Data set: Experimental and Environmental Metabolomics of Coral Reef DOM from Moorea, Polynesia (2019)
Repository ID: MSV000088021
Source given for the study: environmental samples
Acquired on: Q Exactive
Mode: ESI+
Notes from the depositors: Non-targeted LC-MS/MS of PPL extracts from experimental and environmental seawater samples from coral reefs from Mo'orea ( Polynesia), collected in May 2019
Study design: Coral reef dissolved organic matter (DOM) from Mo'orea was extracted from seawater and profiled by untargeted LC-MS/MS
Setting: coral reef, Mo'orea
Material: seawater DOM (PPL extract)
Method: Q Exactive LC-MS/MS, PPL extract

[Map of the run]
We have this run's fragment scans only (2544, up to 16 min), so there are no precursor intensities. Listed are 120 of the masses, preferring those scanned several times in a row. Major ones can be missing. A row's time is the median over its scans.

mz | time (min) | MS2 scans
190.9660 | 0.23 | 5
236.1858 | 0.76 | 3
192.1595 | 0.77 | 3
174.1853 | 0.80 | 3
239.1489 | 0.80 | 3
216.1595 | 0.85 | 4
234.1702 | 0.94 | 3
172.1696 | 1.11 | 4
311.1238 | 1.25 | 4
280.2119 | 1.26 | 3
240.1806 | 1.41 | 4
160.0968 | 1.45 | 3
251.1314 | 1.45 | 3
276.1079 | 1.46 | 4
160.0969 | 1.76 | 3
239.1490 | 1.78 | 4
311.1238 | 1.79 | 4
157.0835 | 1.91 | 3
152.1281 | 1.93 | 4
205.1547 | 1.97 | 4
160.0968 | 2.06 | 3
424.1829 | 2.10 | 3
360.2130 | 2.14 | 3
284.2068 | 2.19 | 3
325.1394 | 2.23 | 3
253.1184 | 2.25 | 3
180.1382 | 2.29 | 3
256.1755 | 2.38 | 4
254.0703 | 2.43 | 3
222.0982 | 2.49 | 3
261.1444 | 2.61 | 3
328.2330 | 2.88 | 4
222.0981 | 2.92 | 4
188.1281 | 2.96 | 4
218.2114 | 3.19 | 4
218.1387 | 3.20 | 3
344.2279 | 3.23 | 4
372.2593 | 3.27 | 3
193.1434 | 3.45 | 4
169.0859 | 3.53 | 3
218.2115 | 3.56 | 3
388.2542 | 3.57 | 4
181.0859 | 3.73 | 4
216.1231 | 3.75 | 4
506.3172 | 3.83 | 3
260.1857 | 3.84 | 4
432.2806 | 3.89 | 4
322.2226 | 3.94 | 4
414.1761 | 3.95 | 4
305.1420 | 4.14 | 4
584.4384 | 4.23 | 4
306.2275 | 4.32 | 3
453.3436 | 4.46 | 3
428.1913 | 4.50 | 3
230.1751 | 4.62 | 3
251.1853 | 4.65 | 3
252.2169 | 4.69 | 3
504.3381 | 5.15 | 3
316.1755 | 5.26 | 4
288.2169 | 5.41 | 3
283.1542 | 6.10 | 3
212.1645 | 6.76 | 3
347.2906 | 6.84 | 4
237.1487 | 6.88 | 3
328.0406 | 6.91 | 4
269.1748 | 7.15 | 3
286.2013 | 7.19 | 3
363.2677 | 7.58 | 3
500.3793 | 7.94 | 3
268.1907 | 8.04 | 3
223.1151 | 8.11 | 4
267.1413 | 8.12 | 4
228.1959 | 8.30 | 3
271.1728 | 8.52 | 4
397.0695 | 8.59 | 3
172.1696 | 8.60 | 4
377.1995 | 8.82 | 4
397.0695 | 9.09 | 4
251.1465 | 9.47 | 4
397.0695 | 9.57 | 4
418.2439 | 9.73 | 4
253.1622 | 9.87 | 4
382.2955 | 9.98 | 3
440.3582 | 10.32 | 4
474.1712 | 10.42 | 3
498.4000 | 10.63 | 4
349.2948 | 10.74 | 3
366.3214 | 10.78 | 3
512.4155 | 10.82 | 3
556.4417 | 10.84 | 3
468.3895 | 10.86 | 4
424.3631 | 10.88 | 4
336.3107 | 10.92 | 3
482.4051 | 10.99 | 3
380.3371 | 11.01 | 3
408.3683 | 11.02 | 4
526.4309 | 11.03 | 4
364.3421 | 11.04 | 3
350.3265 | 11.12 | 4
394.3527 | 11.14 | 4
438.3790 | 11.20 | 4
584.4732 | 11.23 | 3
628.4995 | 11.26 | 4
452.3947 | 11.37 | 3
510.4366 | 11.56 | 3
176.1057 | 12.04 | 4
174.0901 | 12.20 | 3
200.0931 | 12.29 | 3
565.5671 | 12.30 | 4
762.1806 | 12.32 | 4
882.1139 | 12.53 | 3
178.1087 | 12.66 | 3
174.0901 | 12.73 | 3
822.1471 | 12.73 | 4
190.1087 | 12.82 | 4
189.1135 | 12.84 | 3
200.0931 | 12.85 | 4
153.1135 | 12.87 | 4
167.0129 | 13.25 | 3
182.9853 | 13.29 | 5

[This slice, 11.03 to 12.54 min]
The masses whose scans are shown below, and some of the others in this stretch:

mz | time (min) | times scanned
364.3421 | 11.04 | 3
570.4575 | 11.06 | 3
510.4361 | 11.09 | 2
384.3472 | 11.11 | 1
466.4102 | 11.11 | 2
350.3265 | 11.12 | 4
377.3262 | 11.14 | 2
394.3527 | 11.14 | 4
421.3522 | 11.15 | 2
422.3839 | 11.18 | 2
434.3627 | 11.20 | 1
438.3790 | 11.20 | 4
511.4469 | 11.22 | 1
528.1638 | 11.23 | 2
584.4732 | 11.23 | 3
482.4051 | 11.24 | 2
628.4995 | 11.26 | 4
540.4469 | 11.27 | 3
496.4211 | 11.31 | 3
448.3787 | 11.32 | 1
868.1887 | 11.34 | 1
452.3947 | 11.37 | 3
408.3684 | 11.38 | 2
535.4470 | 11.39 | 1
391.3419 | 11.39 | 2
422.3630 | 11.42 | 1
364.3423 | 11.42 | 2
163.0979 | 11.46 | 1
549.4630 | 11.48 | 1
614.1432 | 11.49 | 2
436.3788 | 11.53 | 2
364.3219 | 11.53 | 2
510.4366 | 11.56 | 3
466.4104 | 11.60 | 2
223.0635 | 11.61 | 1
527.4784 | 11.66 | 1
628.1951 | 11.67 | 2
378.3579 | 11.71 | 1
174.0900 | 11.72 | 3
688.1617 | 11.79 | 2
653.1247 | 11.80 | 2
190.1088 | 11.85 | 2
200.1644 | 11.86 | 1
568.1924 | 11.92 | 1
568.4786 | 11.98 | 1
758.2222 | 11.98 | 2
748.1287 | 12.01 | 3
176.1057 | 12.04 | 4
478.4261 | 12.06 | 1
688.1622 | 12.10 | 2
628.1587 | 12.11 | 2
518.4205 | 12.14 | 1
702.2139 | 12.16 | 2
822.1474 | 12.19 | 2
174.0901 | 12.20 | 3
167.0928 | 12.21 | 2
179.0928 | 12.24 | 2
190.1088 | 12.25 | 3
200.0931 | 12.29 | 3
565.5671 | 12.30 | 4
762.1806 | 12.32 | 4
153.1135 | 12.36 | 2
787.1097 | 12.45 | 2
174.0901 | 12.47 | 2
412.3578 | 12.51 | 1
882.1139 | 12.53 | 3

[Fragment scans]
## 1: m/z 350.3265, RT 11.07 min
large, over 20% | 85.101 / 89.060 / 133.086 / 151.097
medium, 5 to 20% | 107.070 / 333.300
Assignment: Tentatively 2-[2-(2-tridecoxyethoxy)ethoxy]ethanol, CCCCCCCCCCCCCOCCOCCOCCO or a related isomer (C19H40O4, [M+NH4]+). Confidence 0.57. Class: Organooxygen compounds.
Assigned peaks: 85.101 C6H13+; 107.070 C4H11O3+; 151.097 C6H15O4+; 333.300 C19H41O4+

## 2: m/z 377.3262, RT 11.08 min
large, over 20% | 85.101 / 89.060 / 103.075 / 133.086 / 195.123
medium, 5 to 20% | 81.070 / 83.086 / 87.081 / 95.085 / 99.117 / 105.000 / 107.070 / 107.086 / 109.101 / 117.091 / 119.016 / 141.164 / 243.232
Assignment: C21H45O5+; most likely C21H44O5 as [M+H]+. No structure assigned. Confidence 0.97. Class: Organooxygen compounds.
Chance of each structure for C21H44O5 [M+H]+: 10% 2-[2-[2-(2-tridecoxyethoxy)ethoxy]ethoxy]ethanol, CCCCCCCCCCCCCOCCOCCOCCOCCO; 90% other
Assigned peaks: 81.070 C6H9+; 83.086 C6H11+; 85.101 C6H13+; 87.081 C5H11O+; 95.085 C7H11+; 99.117 C7H15+; 103.075 C5H11O2+; 107.070 C4H11O3+; 107.086 C8H11+; 109.101 C8H13+; 117.091 C6H13O2+; 141.164 C10H21+; 195.123 C8H19O5+; 243.232 C15H31O2+

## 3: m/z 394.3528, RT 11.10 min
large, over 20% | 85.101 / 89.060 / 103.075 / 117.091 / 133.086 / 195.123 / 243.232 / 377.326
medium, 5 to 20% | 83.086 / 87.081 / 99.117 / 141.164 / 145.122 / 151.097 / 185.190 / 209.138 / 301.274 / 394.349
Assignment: Elutes with scan 2, and the two masses fit one molecule, C21H44O5, as [M+H]+ there and [M+NH4]+ here. The ion is then C21H48NO5+.
Chance of each structure for C21H44O5 [M+NH4]+: 27% 2-[2-[2-(2-tridecoxyethoxy)ethoxy]ethoxy]ethanol, CCCCCCCCCCCCCOCCOCCOCCOCCO; 4% CCCCCCCCCCCCOCCCOCCOCCOCCO (in silico); 69% other
Assigned peaks: 83.086 C6H11+; 85.101 C6H13+; 87.081 C5H11O+; 99.117 C7H15+; 103.075 C5H11O2+; 117.091 C6H13O2+; 141.164 C10H21+; 145.122 C8H17O2+; 151.097 C6H15O4+; 185.190 C12H25O+; 195.123 C8H19O5+; 209.138 C9H21O5+; 301.274 C18H37O3+; 377.326 C21H45O5+; 394.349 precursor

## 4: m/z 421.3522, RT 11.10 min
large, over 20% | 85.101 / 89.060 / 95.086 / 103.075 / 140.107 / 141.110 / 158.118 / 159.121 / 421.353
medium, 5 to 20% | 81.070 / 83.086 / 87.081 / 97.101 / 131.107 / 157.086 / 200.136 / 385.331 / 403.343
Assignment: Ion formula C23H49O6+; adduct and structure open. This ion alone may not settle the call. Confidence 0.92.
Assigned peaks: 81.070 C6H9+; 83.086 C6H11+; 85.101 C6H13+; 87.081 C5H11O+; 95.086 C7H11+; 97.101 C7H13+; 103.075 C5H11O2+; 131.107 C7H15O2+; 157.086 C8H13O3+; 385.331 C23H45O4+; 421.353 precursor

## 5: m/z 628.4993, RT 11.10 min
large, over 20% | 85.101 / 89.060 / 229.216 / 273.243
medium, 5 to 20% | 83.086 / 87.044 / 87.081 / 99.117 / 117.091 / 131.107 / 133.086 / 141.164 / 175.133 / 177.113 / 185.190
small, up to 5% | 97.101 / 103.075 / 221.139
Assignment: Tentatively CCCCCCCCCCCCCCOCCOCCOCCOCCOCCOCCOCCOCCOCCO or a related isomer (C32H66O10, [M+NH4]+). Confidence 0.52. Class: Organooxygen compounds.
Assigned peaks: 83.086 C6H11+; 85.101 C6H13+; 87.044 C4H7O2+; 87.081 C5H11O+; 89.060 C4H9O2+; 99.117 C7H15+; 117.091 C6H13O2+; 131.107 C7H15O2+; 133.086 C6H13O3+; 141.164 C10H21+; 175.133 C9H19O3+; 177.113 C8H17O4+; 185.190 C12H25O+; 229.216 C14H29O2+; 273.243 C16H33O3+

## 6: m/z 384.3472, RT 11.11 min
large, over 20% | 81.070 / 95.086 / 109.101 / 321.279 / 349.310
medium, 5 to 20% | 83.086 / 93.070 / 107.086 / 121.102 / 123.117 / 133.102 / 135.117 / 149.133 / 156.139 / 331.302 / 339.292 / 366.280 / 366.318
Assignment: Ion formula C23H46NO3+; adduct and structure open. Confidence 1.00.
Assigned peaks: 81.070 C6H9+; 83.086 C6H11+; 93.070 C7H9+; 95.086 C7H11+; 107.086 C8H11+; 109.101 C8H13+; 121.102 C9H13+; 123.117 C9H15+; 133.102 C10H13+; 135.117 C10H15+; 149.133 C11H17+; 156.139 C9H18NO+; 321.279 C21H37O2+; 349.310 C23H41O2+

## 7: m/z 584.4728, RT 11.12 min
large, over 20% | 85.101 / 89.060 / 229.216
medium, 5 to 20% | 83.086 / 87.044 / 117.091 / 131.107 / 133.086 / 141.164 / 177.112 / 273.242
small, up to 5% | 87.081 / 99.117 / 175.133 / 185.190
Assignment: Tentatively CCCCCCCCCCCCCCOCCOCCOCCOCCOCCOCCOCCOCCO or a related isomer (C30H62O9, [M+NH4]+). Confidence 0.51. Class: Organooxygen compounds.
Assigned peaks: 83.086 C6H11+; 85.101 C6H13+; 87.044 C4H7O2+; 89.060 C4H9O2+; 99.117 C7H15+; 117.091 C6H13O2+; 131.107 C7H15O2+; 133.086 C6H13O3+; 141.164 C10H21+; 177.112 C8H17O4+; 185.190 C12H25O+; 229.216 C14H29O2+; 273.242 C16H33O3+

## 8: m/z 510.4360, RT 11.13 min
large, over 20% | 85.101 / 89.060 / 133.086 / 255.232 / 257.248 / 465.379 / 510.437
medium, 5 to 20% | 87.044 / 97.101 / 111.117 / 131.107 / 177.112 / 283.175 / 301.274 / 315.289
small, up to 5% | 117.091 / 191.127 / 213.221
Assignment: Tentatively CCCCCCCCCCCCCCCOCCOCCOCCOCCOCCOCCO or a related isomer (C27H56O7, [M+NH4]+). Confidence 0.51. Class: Organooxygen compounds.
Chance of each structure for C27H56O7 [M+NH4]+: 18% CCCCCCCCCCCCCCCOCCOCCOCCOCCOCCOCCO; 10% CCCCCCCCCCCCOCCOCCOCCOCCOCCOCCOC(C)C; 72% other
Assigned peaks: 85.101 C6H13+; 87.044 C4H7O2+; 97.101 C7H13+; 111.117 C8H15+; 117.091 C6H13O2+; 131.107 C7H15O2+; 213.221 C14H29O+; 255.232 C16H31O2+; 257.248 C16H33O2+; 283.175 C12H27O7+; 465.379 C25H53O7+; 510.437 precursor

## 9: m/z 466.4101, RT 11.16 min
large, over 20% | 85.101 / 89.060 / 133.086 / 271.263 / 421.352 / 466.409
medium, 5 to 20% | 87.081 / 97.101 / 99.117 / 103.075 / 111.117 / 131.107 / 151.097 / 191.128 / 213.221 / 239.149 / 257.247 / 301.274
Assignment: Tentatively CCCCCCCCCCCCCCCOCCOCCOCCOCCOCCO or a related isomer (C25H52O6, [M+NH4]+). Confidence 0.52. Class: Organooxygen compounds.
Chance of each structure for C25H52O6 [M+NH4]+: 44% CCCCCCCCCCCCCCCOCCOCCOCCOCCOCCO; 56% other
Assigned peaks: 85.101 C6H13+; 87.081 C5H11O+; 97.101 C7H13+; 99.117 C7H15+; 103.075 C5H11O2+; 111.117 C8H15+; 131.107 C7H15O2+; 151.097 C6H15O4+; 191.128 C9H19O4+; 213.221 C14H29O+; 239.149 C10H23O6+; 421.352 C23H49O6+; 466.409 precursor

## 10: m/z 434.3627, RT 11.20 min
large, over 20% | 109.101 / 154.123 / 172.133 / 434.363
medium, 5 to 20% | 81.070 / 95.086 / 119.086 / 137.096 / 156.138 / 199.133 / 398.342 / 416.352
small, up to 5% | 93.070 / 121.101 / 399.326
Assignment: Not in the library, but it fragments like FA 18:2 amide of gamma-aminobutyric acid offset by +68.0626 = +C5H8. Ion C27H48NO3+, neutral C27H47NO3. The scaffold is a hypothesis.
Assigned peaks: 81.070 C6H9+; 93.070 C7H9+; 95.086 C7H11+; 109.101 C8H13+; 119.086 C9H11+; 121.101 C9H13+; 154.123 C9H16NO+; 172.133 C9H18NO2+; 434.363 precursor

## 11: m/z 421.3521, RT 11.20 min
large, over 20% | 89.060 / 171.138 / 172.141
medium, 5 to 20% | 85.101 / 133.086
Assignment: C23H49O6+; most likely C23H48O6 as [M+H]+. No structure assigned. Confidence 0.75.
Chance of each structure for C23H48O6 [M+H]+: 26% 2-[2-[2-[2-(2-tridecoxyethoxy)ethoxy]ethoxy]ethoxy]ethanol, CCCCCCCCCCCCCOCCOCCOCCOCCOCCO; 74% other
Assigned peaks: 85.101 C6H13+; 171.138 C10H19O2+

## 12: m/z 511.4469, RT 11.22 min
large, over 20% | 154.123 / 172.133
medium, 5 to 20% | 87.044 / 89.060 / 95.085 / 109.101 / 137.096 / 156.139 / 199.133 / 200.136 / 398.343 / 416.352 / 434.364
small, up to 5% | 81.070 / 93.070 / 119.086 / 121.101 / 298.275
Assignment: Ion formula C30H59N2O4+; adduct and structure open. Confidence 0.91.
Assigned peaks: 81.070 C6H9+; 87.044 C4H7O2+; 95.085 C7H11+; 109.101 C8H13+; 119.086 C9H11+; 121.101 C9H13+; 137.096 C9H13O+; 154.123 C9H16NO+; 156.139 C9H18NO+; 172.133 C9H18NO2+; 199.133 C11H19O3+; 298.275 C18H36NO2+; 398.343 C27H44NO+; 416.352 C27H46NO2+; 434.364 C27H48NO3+

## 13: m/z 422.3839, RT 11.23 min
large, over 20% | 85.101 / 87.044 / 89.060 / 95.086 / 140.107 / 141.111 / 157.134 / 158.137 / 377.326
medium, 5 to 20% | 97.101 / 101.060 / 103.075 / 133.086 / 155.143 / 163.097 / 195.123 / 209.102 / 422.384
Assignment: Ion formula probably C23H52NO5+. This scan alone may not settle the call. Confidence 0.69.
Assigned peaks: 85.101 C6H13+; 87.044 C4H7O2+; 95.086 C7H11+; 97.101 C7H13+; 101.060 C5H9O2+; 103.075 C5H11O2+; 155.143 C10H19O+; 163.097 C7H15O4+; 195.123 C8H19O5+; 377.326 C21H45O5+; 422.384 precursor

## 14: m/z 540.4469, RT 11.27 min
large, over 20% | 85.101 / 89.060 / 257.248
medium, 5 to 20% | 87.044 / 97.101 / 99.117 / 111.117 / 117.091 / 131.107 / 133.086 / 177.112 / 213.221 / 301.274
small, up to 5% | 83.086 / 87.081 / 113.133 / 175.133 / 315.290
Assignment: Tentatively CCCCCCCCCCCCCCOCCOCCOCCOCCOCCOCCOCCO or a related isomer (C28H58O8, [M+NH4]+). Confidence 0.52. Class: Organooxygen compounds.
Chance of each structure for C28H58O8 [M+NH4]+: 16% CCCCCCCCCCCCCCOCCOCCOCCOCCOCCOCCOCCO; 6% CCCCCCCCCCCCOCC(C)OCC(C)OCCOCCOCCOCCOCCO; 78% other
Assigned peaks: 83.086 C6H11+; 85.101 C6H13+; 87.044 C4H7O2+; 97.101 C7H13+; 99.117 C7H15+; 111.117 C8H15+; 117.091 C6H13O2+; 131.107 C7H15O2+; 213.221 C14H29O+; 257.248 C16H33O2+

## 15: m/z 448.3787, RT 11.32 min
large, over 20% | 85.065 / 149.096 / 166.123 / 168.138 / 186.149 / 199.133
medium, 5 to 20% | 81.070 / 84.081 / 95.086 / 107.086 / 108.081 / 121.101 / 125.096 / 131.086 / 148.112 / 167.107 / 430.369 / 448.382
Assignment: Ion formula C28H50NO3+; adduct and structure open. Confidence 0.99.
Assigned peaks: 81.070 C6H9+; 84.081 C5H10N+; 85.065 C5H9O+; 95.086 C7H11+; 107.086 C8H11+; 108.081 C7H10N+; 121.101 C9H13+; 125.096 C8H13O+; 131.086 C10H11+; 148.112 C10H14N+; 149.096 C10H13O+; 166.123 C10H16NO+; 167.107 C10H15O2+; 168.138 C10H18NO+; 186.149 C10H20NO2+; 199.133 C11H19O3+; 430.369 C28H48NO2+; 448.382 precursor

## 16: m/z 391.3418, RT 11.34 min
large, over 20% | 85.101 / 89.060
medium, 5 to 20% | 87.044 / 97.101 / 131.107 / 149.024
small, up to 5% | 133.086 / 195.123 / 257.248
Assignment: Ion formula C22H47O5+; adduct and structure open. Confidence 1.00. Class: Organooxygen compounds.
Assigned peaks: 85.101 C6H13+; 87.044 C4H7O2+; 97.101 C7H13+; 131.107 C7H15O2+

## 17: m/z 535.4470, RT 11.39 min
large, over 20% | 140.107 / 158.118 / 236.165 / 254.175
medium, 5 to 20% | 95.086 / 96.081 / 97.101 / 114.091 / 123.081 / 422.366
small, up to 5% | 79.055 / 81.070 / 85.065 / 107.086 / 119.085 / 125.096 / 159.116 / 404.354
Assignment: Ion formula C32H59N2O4+; adduct and structure open. Confidence 0.96.
Assigned peaks: 81.070 C6H9+; 95.086 C7H11+; 96.081 C6H10N+; 97.101 C7H13+; 114.091 C6H12NO+; 119.085 C9H11+; 123.081 C8H11O+; 140.107 C8H14NO+; 158.118 C8H16NO2+; 236.165 C14H22NO2+; 254.175 C14H24NO3+; 422.366 C29H46N2+•

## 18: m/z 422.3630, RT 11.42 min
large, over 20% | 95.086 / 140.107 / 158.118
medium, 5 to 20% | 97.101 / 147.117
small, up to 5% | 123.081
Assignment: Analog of FA 18:1 amide of gamma-aminobutyric acid; mass difference +54.0470, +C4H6. That gives C26H47NO3 ([M+H]+). The scaffold is a hypothesis.
Assigned peaks: 95.086 C7H11+; 97.101 C7H13+; 123.081 C8H11O+; 140.107 C8H14NO+; 147.117 C11H15+; 158.118 C8H16NO2+

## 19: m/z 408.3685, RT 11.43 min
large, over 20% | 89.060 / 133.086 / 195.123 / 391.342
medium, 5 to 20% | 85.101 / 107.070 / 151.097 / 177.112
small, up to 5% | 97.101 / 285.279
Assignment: Tentatively 2-[2-[2-(2-tetradecoxyethoxy)ethoxy]ethoxy]ethanol, CCCCCCCCCCCCCCOCCOCCOCCOCCO or a related isomer (C22H46O5, [M+NH4]+). Confidence 0.69. Class: Organooxygen compounds.
Assigned peaks: 85.101 C6H13+; 107.070 C4H11O3+; 151.097 C6H15O4+; 195.123 C8H19O5+; 391.342 C22H47O5+

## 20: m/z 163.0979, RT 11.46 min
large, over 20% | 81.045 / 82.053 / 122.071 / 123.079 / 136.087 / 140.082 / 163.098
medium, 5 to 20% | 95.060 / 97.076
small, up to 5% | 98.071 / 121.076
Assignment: Ion formula C8H11N4+; adduct and structure open. Confidence 1.00.
Assigned peaks: 81.045 C4H5N2+; 95.060 C5H7N2+; 97.076 C5H9N2+; 122.071 C6H8N3+; 123.079 C6H9N3+•; 136.087 C7H10N3+; 163.098 precursor

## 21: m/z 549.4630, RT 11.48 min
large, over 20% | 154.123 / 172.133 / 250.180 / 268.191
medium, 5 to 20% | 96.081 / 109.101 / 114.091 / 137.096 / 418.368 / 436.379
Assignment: Ion formula probably C33H61N2O4+. This ion alone may not settle the call. Confidence 0.74.
Assigned peaks: 96.081 C6H10N+; 109.101 C8H13+; 114.091 C6H12NO+; 137.096 C9H13O+; 154.123 C9H16NO+; 172.133 C9H18NO2+; 250.180 C15H24NO2+; 268.191 C15H26NO3+; 418.368 C27H48NO2+; 436.379 C27H50NO3+

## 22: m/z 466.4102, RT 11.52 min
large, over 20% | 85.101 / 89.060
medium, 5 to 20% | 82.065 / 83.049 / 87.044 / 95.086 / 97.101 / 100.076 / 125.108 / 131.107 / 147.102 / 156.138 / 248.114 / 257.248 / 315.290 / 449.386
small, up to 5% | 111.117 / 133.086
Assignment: C25H56NO6+; most likely C25H52O6 as [M+NH4]+. No structure assigned. Confidence 0.92. Class: Organooxygen compounds.
Chance of each structure for C25H52O6 [M+NH4]+: 11% CCCCCCCCCCCCOCCOCCOCC(C)OCC(C)OCC(C)O (in silico); 6% CCCCCCCCCCCCOCC(C)OCC(C)OCC(C)OCCOCCO; 83% other
Assigned peaks: 83.049 C5H7O+; 85.101 C6H13+; 87.044 C4H7O2+; 95.086 C7H11+; 97.101 C7H13+; 111.117 C8H15+; 131.107 C7H15O2+; 147.102 C7H15O3+; 156.138 C9H18NO+

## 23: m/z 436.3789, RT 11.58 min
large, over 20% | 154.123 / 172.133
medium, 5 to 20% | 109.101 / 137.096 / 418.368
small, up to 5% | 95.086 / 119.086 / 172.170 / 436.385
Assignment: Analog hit: FA 18:1 amide of gamma-aminobutyric acid | [M+H]+ | delta +68.0626 | +C5H8. So [M+H]+ of C27H49NO3. The formula is firmer than the structure.
Assigned peaks: 95.086 C7H11+; 109.101 C8H13+; 137.096 C9H13O+; 154.123 C9H16NO+; 172.133 C9H18NO2+

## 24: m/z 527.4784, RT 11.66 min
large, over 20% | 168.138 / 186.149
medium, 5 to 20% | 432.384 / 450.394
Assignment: Ion formula C31H63N2O4+; adduct and structure open. Confidence 0.99. Class: Fatty Acyls.
Assigned peaks: 168.138 C10H18NO+; 186.149 C10H20NO2+; 432.384 C28H50NO2+; 450.394 C28H52NO3+

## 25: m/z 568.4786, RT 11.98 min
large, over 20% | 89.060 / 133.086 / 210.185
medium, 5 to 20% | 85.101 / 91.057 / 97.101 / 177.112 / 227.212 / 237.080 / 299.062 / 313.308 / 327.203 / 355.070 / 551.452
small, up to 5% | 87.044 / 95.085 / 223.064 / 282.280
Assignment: Ion formula C30H66NO8+; adduct and structure open. Confidence 1.00. Class: Organooxygen compounds.
Assigned peaks: 85.101 C6H13+; 87.044 C4H7O2+; 95.085 C7H11+; 97.101 C7H13+; 210.185 C13H24NO+; 551.452 C30H63O8+

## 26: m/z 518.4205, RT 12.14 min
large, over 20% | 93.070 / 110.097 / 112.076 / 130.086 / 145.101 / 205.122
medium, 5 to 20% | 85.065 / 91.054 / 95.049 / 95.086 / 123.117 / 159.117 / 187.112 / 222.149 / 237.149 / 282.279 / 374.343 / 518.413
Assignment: Ion formula C32H56NO4+; adduct and structure open. Confidence 0.97.
Assigned peaks: 85.065 C5H9O+; 91.054 C7H7+; 93.070 C7H9+; 95.049 C6H7O+; 95.086 C7H11+; 110.097 C7H12N+; 112.076 C6H10NO+; 123.117 C9H15+; 130.086 C6H12NO2+; 145.101 C11H13+; 159.117 C12H15+; 187.112 C13H15O+; 205.122 C13H17O2+; 222.149 C13H20NO2+; 237.149 C14H21O3+; 282.279 C18H36NO+

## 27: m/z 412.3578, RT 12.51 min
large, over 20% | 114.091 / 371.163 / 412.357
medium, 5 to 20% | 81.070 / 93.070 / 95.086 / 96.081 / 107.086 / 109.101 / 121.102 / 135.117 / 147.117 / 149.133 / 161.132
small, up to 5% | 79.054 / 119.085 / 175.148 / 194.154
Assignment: Ion formula C28H46NO+; adduct and structure open. Confidence 0.99.
Assigned peaks: 79.054 C6H7+; 81.070 C6H9+; 93.070 C7H9+; 95.086 C7H11+; 96.081 C6H10N+; 107.086 C8H11+; 109.101 C8H13+; 114.091 C6H12NO+; 119.085 C9H11+; 121.102 C9H13+; 135.117 C10H15+; 147.117 C11H15+; 149.133 C11H17+; 161.132 C12H17+; 175.148 C13H19+; 194.154 C12H20NO+; 412.357 precursor

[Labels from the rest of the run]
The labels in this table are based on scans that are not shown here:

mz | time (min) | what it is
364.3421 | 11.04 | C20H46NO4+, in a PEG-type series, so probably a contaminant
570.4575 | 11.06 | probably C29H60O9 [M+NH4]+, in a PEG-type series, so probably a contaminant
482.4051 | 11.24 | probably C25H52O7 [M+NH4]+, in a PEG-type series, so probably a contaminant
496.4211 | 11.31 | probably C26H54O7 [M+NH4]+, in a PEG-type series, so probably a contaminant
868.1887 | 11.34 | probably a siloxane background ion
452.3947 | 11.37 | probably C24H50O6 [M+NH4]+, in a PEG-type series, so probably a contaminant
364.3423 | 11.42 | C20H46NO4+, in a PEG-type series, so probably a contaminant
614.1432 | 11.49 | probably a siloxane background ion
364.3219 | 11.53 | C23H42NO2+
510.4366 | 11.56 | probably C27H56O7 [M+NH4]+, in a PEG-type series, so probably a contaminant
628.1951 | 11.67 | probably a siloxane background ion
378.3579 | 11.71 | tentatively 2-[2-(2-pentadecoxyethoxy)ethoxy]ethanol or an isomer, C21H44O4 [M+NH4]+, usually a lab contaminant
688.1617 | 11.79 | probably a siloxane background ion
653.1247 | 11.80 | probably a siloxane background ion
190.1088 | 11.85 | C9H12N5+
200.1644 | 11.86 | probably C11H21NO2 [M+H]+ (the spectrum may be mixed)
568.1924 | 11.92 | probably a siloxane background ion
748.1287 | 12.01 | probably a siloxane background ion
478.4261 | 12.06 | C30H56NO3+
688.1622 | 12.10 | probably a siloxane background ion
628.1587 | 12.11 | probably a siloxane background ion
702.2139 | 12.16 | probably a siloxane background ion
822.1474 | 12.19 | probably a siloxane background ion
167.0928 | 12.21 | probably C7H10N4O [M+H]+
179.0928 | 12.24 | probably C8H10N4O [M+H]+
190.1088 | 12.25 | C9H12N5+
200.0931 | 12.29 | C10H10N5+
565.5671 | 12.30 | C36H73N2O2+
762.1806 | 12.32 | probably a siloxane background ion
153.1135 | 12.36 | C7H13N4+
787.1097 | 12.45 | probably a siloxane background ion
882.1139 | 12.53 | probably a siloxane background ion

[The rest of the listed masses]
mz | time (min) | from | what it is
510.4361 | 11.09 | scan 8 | tentatively CCCCCCCCCCCCCCCOCCOCCOCCOCCOCCOCCO or an isomer, C27H56O7 [M+NH4]+, usually a lab contaminant
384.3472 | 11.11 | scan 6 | C23H46NO3+
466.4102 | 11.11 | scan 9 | tentatively CCCCCCCCCCCCCCCOCCOCCOCCOCCOCCO or an isomer, C25H52O6 [M+NH4]+, usually a lab contaminant
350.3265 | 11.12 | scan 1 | tentatively 2-[2-(2-tridecoxyethoxy)ethoxy]ethanol or an isomer, C19H40O4 [M+NH4]+, usually a lab contaminant
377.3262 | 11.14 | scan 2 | probably C21H44O5 [M+H]+
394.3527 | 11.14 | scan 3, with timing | probably [M+NH4]+ of the molecule that gives 377.3262 (C21H44O5)
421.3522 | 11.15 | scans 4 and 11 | probably C23H48O6 [M+H]+
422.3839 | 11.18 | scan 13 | tentatively C23H52NO5+, in a PEG-type series, so probably a contaminant
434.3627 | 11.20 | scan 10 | C27H48NO3+
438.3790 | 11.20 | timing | probably [M+NH4]+ of the molecule that gives 421.3522 (C23H48O6)
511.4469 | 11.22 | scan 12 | C30H59N2O4+
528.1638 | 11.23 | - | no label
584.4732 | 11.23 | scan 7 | tentatively CCCCCCCCCCCCCCOCCOCCOCCOCCOCCOCCOCCOCCO or an isomer, C30H62O9 [M+NH4]+, usually a lab contaminant
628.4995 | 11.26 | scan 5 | tentatively CCCCCCCCCCCCCCOCCOCCOCCOCCOCCOCCOCCOCCOCCO or an isomer, C32H66O10 [M+NH4]+, usually a lab contaminant
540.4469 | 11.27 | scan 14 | tentatively CCCCCCCCCCCCCCOCCOCCOCCOCCOCCOCCOCCO or an isomer, C28H58O8 [M+NH4]+, usually a lab contaminant
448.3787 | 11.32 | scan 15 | C28H50NO3+
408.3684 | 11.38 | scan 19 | tentatively 2-[2-[2-(2-tetradecoxyethoxy)ethoxy]ethoxy]ethanol or an isomer, C22H46O5 [M+NH4]+, usually a lab contaminant
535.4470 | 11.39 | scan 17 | C32H59N2O4+
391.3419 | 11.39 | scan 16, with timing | probably [M+H]+ of the molecule that gives 408.3684 (C22H46O5), usually a lab contaminant
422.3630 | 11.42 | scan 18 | probably C26H47NO3 [M+H]+
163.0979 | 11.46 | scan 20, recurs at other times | C8H11N4+ (perhaps background, or a peak's tail)
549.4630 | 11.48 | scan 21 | tentatively C33H61N2O4+
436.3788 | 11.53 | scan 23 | probably C27H49NO3 [M+H]+
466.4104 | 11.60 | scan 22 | probably C25H52O6 [M+NH4]+, in a PEG-type series, so probably a contaminant
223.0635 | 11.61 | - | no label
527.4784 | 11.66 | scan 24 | C31H63N2O4+
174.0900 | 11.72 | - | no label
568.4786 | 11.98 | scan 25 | C30H66NO8+
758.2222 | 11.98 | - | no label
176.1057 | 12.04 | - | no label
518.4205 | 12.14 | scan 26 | C32H56NO4+
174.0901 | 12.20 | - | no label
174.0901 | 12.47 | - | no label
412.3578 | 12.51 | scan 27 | C28H46NO+

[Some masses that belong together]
- At 11.14 min, 2 masses probably come from one molecule, C21H44O5: 377.3262 [M+H]+ and 394.3527 [M+NH4]+.
- At 11.15 min, 2 masses probably come from one molecule, C23H48O6: 421.3522 [M+H]+ and 438.3790 [M+NH4]+.
- At 11.38 min, 2 masses probably come from one molecule, tentatively 2-[2-[2-(2-tetradecoxyethoxy)ethoxy]ethoxy]ethanol or an isomer (C22H46O5), usually a lab contaminant: 408.3684 [M+NH4]+ and 391.3419 [M+H]+.